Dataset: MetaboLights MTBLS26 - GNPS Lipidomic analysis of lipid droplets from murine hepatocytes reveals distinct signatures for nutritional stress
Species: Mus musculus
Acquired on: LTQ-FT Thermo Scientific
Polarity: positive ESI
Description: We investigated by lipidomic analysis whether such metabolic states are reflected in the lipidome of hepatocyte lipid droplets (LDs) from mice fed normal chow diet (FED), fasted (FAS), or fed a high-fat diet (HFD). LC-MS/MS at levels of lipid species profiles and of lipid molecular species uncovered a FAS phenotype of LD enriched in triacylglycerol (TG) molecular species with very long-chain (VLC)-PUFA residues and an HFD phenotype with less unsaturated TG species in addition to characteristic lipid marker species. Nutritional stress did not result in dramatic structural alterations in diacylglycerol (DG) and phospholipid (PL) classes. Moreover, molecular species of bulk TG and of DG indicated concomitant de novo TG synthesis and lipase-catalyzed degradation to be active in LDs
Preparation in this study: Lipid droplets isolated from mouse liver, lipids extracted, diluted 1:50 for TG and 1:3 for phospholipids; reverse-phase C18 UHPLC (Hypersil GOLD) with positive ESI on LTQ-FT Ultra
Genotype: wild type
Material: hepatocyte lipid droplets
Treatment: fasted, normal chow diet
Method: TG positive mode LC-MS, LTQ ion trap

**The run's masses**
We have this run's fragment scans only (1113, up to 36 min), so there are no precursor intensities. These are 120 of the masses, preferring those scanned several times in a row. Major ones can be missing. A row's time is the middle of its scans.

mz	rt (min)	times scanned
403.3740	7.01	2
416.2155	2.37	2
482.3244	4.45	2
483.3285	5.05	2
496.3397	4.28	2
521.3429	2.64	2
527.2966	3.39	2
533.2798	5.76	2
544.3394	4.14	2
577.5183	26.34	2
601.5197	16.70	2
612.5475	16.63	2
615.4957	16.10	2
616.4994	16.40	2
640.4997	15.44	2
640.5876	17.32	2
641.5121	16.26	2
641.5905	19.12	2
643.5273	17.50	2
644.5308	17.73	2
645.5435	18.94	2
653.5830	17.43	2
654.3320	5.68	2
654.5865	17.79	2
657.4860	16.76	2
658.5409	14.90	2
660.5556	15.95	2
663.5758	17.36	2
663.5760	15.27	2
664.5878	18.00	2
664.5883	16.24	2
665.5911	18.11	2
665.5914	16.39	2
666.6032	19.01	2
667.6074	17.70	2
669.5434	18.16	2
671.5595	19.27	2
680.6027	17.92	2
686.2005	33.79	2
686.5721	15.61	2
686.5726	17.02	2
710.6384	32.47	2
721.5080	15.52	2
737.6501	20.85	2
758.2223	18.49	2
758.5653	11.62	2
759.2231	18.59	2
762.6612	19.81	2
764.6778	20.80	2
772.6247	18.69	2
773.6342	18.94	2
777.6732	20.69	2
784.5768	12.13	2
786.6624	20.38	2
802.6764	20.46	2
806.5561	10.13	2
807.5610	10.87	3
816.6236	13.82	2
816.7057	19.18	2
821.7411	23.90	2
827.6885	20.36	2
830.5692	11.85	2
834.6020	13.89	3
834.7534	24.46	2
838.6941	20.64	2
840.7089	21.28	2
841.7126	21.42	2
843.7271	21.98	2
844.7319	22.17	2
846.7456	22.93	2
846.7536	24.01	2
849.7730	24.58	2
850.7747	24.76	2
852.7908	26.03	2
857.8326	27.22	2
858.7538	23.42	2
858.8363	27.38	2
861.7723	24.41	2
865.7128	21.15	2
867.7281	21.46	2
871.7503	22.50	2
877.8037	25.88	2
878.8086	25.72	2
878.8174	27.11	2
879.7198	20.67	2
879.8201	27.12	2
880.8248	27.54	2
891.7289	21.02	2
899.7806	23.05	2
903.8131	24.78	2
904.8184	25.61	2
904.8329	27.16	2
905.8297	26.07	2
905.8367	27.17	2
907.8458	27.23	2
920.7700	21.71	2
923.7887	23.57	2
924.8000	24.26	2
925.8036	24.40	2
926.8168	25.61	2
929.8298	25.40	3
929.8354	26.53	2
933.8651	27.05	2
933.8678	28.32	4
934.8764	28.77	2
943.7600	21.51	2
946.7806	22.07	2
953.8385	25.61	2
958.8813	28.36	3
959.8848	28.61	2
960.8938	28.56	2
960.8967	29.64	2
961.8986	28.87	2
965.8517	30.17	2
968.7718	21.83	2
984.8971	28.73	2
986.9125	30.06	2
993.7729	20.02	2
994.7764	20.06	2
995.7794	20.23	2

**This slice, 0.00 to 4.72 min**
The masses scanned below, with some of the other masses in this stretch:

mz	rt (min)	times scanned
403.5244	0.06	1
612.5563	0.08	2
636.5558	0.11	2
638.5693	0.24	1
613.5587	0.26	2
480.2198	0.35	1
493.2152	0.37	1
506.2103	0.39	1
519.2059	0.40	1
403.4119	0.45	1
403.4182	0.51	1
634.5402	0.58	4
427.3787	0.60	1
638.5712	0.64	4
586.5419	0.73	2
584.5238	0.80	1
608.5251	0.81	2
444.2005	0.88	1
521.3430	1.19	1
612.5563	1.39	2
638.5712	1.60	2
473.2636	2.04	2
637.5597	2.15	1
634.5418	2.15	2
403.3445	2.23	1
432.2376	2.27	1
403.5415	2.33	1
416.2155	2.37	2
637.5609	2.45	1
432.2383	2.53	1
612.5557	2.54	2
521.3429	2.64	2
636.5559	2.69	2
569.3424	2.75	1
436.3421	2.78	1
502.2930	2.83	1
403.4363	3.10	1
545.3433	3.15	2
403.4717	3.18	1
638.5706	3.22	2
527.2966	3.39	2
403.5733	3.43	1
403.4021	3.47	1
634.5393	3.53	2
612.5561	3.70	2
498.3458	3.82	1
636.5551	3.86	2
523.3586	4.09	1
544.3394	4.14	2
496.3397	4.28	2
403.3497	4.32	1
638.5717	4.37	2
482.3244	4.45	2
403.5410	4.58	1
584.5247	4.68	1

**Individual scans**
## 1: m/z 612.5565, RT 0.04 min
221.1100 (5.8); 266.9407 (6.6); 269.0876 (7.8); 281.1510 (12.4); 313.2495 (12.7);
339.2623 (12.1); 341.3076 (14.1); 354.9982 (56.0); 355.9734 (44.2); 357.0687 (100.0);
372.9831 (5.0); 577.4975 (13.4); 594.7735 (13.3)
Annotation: Best ion formula, uncertain: C37H74NO5+. Much of the strong signal is not assigned to this ion.

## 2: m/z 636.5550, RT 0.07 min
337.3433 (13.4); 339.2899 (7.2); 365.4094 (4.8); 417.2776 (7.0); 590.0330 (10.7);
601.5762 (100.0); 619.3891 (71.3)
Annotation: Best ion formula, uncertain: C39H74NO5+. A better scan would help confirm this. Much of the strong signal is not assigned to this ion.

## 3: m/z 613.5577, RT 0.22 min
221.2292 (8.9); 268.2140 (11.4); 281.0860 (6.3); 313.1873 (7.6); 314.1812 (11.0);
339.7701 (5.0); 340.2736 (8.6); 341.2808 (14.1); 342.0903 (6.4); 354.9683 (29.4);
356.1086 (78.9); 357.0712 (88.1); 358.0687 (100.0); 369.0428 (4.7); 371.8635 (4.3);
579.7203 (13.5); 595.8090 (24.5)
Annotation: Best ion formula, uncertain: C37H74NO5+. The selected precursor is its M+1 isotope peak.

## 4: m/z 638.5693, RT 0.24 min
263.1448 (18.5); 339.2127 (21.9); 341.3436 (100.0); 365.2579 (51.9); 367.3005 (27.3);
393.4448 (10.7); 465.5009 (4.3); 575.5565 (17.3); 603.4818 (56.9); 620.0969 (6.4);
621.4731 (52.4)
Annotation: Best ion formula, uncertain: C39H76NO5+. A better scan would help confirm this. Much of the strong signal is not assigned to this ion.

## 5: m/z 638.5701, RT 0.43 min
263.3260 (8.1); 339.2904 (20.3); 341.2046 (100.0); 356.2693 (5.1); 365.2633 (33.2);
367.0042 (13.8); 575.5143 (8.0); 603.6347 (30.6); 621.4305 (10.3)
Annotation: Best ion formula, uncertain: C39H76NO5+. Much of the strong signal is not assigned to this ion.

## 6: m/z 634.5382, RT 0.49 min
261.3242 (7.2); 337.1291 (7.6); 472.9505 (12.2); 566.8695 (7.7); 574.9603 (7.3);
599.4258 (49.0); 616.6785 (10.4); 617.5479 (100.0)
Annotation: Likely inorganic or metal-containing ion.

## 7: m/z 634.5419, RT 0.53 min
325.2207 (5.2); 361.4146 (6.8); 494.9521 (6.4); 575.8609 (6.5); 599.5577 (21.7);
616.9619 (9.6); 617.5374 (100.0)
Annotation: Likely inorganic or metal-containing ion.

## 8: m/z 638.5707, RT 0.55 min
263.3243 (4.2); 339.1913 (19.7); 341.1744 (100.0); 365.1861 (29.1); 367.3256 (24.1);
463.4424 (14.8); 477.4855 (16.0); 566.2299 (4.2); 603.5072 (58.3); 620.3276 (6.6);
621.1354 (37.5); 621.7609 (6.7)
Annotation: Best ion formula, uncertain: C39H76NO5+.

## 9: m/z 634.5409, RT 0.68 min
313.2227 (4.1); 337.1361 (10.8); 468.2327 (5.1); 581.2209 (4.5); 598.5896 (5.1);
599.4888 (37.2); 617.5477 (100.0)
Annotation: Best ion formula, uncertain: C39H72NO5+. Much of the strong signal is not assigned to this ion.

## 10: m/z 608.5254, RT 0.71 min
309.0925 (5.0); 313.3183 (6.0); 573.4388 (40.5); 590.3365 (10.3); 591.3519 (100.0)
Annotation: Ion formula C35H71NNaO5+; adduct and structure open. This ion alone may not settle the call. Much of the strong signal is not assigned to this ion.

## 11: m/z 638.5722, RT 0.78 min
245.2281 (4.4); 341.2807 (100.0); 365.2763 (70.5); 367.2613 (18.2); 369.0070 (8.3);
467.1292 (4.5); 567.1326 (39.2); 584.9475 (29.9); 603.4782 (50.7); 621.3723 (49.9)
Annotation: Best ion formula, uncertain: C39H76NO5+.

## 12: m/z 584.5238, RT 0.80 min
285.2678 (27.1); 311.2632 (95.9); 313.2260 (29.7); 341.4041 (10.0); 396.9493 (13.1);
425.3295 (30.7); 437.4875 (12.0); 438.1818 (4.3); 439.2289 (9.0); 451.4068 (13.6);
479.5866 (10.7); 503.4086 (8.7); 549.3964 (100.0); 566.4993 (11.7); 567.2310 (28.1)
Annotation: Best ion formula, uncertain: C35H70NO5+. Much of the strong signal is not assigned to this ion.

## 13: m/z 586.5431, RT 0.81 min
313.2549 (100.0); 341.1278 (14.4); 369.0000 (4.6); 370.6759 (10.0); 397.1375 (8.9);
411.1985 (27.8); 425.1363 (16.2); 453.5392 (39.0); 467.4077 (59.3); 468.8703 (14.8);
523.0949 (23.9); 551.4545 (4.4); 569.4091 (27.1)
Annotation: Best ion formula, uncertain: C35H72NO5+. A better scan would help confirm this. Much of the strong signal is not assigned to this ion.

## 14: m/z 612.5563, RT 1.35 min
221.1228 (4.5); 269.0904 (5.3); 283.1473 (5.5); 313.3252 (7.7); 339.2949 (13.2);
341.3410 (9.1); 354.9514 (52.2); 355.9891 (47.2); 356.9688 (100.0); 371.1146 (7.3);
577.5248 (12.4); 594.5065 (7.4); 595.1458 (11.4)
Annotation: Best ion formula, uncertain: C37H74NO5+. Much of the strong signal is not assigned to this ion.

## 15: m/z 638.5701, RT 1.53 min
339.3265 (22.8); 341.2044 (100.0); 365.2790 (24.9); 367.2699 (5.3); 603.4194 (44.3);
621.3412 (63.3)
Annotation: Best ion formula, uncertain: C39H76NO5+. A better scan would help confirm this. Much of the strong signal is not assigned to this ion.

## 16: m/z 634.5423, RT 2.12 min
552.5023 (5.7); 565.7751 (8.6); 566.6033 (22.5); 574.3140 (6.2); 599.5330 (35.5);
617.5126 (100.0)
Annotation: Best ion formula, uncertain: C39H72NO5+.
Peak formulas, by exact mass:
m/z 617.5126 C39H69O5+ (NH3 lost)
m/z 552.5023 C34H66NO4+ (C5H6O lost)

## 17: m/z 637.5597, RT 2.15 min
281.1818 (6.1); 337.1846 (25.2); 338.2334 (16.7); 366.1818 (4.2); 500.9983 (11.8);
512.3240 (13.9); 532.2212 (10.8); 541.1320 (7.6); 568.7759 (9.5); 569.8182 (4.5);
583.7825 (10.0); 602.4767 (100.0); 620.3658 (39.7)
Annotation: Best ion formula, uncertain: C39H74NO5+. The selected precursor is its M+1 isotope peak.

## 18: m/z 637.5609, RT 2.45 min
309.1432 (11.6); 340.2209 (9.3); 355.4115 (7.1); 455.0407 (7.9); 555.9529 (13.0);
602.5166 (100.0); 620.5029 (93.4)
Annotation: Likely inorganic or metal-containing ion.

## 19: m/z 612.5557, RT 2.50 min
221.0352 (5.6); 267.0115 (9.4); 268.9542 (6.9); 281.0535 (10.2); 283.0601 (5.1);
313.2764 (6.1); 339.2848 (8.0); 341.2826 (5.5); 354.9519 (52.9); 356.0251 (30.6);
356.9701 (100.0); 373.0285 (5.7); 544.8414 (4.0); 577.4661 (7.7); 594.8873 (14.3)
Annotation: Best ion formula, uncertain: C37H74NO5+. Much of the strong signal is not assigned to this ion.

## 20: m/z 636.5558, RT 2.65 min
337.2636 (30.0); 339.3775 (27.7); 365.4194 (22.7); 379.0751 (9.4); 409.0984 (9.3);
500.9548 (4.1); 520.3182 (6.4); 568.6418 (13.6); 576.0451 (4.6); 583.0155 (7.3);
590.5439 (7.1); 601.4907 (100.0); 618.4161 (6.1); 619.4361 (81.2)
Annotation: Best ion formula, uncertain: C39H74NO5+. A better scan would help confirm this. Much of the strong signal is not assigned to this ion.

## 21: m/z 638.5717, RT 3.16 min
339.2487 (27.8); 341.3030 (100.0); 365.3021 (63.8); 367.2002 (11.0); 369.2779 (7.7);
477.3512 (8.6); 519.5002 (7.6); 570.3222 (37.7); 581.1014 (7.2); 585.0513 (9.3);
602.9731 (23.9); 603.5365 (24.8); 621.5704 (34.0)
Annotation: Best ion formula, uncertain: C39H76NO5+. Likely class: Glycerolipids.
Peak formulas, by exact mass:
m/z 603.5365 C39H71O4+ (H2O + NH3 lost)
m/z 365.3021 C23H41O3+
m/z 341.3030 C21H41O3+

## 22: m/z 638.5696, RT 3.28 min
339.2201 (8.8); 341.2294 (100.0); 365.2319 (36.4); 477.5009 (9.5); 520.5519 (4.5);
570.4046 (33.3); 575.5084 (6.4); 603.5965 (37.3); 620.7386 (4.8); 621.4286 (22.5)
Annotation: Best ion formula, uncertain: C39H76NO5+. A better scan would help confirm this. Much of the strong signal is not assigned to this ion.

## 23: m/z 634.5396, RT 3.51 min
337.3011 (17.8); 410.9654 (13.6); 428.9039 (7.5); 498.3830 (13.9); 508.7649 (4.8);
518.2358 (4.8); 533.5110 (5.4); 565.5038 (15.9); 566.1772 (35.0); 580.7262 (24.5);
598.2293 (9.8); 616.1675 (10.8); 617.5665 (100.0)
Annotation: Best ion formula, uncertain: C37H73NNaO5+. This ion alone may not settle the call. Much of the strong signal is not assigned to this ion.

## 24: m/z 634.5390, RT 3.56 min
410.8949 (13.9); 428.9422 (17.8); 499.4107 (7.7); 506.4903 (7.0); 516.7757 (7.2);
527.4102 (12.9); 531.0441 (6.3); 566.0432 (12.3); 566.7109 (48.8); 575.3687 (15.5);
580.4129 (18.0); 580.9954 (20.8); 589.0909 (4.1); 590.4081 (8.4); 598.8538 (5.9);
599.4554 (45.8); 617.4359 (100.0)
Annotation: Best ion formula, uncertain: C37H73NNaO5+. This ion alone may not settle the call. Much of the strong signal is not assigned to this ion.

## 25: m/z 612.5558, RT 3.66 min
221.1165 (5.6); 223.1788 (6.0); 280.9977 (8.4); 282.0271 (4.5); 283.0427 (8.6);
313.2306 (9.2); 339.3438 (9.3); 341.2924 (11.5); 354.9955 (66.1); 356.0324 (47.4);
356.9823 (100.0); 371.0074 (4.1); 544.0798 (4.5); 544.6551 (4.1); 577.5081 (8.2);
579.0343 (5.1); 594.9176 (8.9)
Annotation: Best ion formula, uncertain: C37H74NO5+. A better scan would help confirm this. Much of the strong signal is not assigned to this ion.

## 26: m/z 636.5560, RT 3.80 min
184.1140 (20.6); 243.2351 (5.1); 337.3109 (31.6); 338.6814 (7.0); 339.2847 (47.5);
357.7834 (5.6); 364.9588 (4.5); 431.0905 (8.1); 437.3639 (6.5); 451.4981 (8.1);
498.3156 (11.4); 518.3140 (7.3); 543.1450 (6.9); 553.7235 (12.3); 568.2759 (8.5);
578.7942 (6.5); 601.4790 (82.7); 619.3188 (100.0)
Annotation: Best ion formula, uncertain: C39H74NO5+. Much of the strong signal is not assigned to this ion.

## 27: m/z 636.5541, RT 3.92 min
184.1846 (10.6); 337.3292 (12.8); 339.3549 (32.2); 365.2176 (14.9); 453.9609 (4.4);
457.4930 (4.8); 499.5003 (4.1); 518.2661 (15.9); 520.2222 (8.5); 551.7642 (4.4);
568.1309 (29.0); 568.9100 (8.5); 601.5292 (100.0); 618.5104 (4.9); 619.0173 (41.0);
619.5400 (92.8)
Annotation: Best ion formula, uncertain: C39H74NO5+. A better scan would help confirm this. Much of the strong signal is not assigned to this ion.

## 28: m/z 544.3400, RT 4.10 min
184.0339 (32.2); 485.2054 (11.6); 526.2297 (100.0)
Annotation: Best ion formula, uncertain: C28H51NO7P+. A better scan would help confirm this. Much of the strong signal is not assigned to this ion.

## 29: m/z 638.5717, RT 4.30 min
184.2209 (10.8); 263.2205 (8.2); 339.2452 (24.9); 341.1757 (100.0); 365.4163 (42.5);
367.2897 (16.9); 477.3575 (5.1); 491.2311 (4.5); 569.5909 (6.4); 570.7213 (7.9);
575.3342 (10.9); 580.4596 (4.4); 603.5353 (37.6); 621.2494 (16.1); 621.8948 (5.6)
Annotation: Best ion formula, uncertain: C39H76NO5+.

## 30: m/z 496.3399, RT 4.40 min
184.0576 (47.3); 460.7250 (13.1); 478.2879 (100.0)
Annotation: Best ion formula, uncertain: C24H51NO7P+. Much of the strong signal is not assigned to this ion.

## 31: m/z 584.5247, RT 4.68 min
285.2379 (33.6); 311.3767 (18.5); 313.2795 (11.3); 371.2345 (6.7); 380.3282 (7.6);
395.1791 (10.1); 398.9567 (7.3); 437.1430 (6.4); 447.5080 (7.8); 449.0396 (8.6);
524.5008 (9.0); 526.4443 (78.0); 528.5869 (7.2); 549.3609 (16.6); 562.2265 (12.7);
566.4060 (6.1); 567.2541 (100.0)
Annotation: Best ion formula, uncertain: C35H70NO5+. Much of the strong signal is not assigned to this ion.

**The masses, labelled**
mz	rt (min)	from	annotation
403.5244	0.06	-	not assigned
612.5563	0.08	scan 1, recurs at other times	tentatively C37H74NO5+ (the spectrum may be mixed) (perhaps background, or a peak's tail)
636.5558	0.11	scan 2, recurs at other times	tentatively C39H74NO5+ (the spectrum may be mixed) (perhaps background, or a peak's tail)
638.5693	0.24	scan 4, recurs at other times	tentatively C39H76NO5+ (the spectrum may be mixed) (perhaps background, or a peak's tail)
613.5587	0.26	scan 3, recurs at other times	perhaps an isotope peak of C37H74NO5+ (perhaps background, or a peak's tail)
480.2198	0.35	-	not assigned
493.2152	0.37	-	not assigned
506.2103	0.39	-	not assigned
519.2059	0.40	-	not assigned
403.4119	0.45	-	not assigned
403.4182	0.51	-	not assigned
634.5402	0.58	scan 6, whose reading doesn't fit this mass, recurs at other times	not assigned (perhaps background, or a peak's tail)
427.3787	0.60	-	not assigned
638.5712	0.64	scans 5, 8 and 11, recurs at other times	tentatively C39H76NO5+ (the spectrum may be mixed) (perhaps background, or a peak's tail)
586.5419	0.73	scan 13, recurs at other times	tentatively C35H72NO5+ (the spectrum may be mixed) (perhaps background, or a peak's tail)
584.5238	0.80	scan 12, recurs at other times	tentatively C35H70NO5+ (the spectrum may be mixed) (perhaps background, or a peak's tail)
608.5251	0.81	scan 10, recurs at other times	probably C35H71NNaO5+ (the spectrum may be mixed) (perhaps background, or a peak's tail)
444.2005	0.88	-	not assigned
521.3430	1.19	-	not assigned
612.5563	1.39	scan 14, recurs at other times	tentatively C37H74NO5+ (the spectrum may be mixed) (perhaps background, or a peak's tail)
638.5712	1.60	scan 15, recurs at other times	tentatively C39H76NO5+ (the spectrum may be mixed) (perhaps background, or a peak's tail)
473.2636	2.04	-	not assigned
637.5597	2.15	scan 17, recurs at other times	perhaps an isotope peak of C39H74NO5+ (perhaps background, or a peak's tail)
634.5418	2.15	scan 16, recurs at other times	tentatively C39H72NO5+ (perhaps background, or a peak's tail)
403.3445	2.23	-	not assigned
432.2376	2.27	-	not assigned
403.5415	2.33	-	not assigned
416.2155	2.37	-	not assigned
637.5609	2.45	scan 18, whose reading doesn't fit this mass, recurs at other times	not assigned (perhaps background, or a peak's tail)
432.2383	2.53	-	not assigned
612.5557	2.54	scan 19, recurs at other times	tentatively C37H74NO5+ (the spectrum may be mixed) (perhaps background, or a peak's tail)
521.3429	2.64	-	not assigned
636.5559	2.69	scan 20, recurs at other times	tentatively C39H74NO5+ (the spectrum may be mixed) (perhaps background, or a peak's tail)
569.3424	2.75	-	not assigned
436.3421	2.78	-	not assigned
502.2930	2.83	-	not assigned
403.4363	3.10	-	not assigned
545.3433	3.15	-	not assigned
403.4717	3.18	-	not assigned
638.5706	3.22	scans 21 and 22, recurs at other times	tentatively C39H76NO5+ (perhaps background, or a peak's tail)
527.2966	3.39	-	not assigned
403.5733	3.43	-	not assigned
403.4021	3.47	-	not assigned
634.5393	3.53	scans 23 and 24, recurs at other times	tentatively C37H73NNaO5+ (the spectrum may be mixed) (perhaps background, or a peak's tail)
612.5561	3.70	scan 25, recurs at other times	tentatively C37H74NO5+ (the spectrum may be mixed) (perhaps background, or a peak's tail)
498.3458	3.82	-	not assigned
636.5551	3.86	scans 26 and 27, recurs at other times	tentatively C39H74NO5+ (the spectrum may be mixed) (perhaps background, or a peak's tail)
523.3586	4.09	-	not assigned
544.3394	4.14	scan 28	tentatively C28H51NO7P+ (the spectrum may be mixed)
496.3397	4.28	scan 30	tentatively C24H51NO7P+ (the spectrum may be mixed)
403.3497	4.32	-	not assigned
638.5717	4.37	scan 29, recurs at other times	tentatively C39H76NO5+ (perhaps background, or a peak's tail)
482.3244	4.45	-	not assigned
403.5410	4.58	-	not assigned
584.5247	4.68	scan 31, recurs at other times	tentatively C35H70NO5+ (the spectrum may be mixed) (perhaps background, or a peak's tail)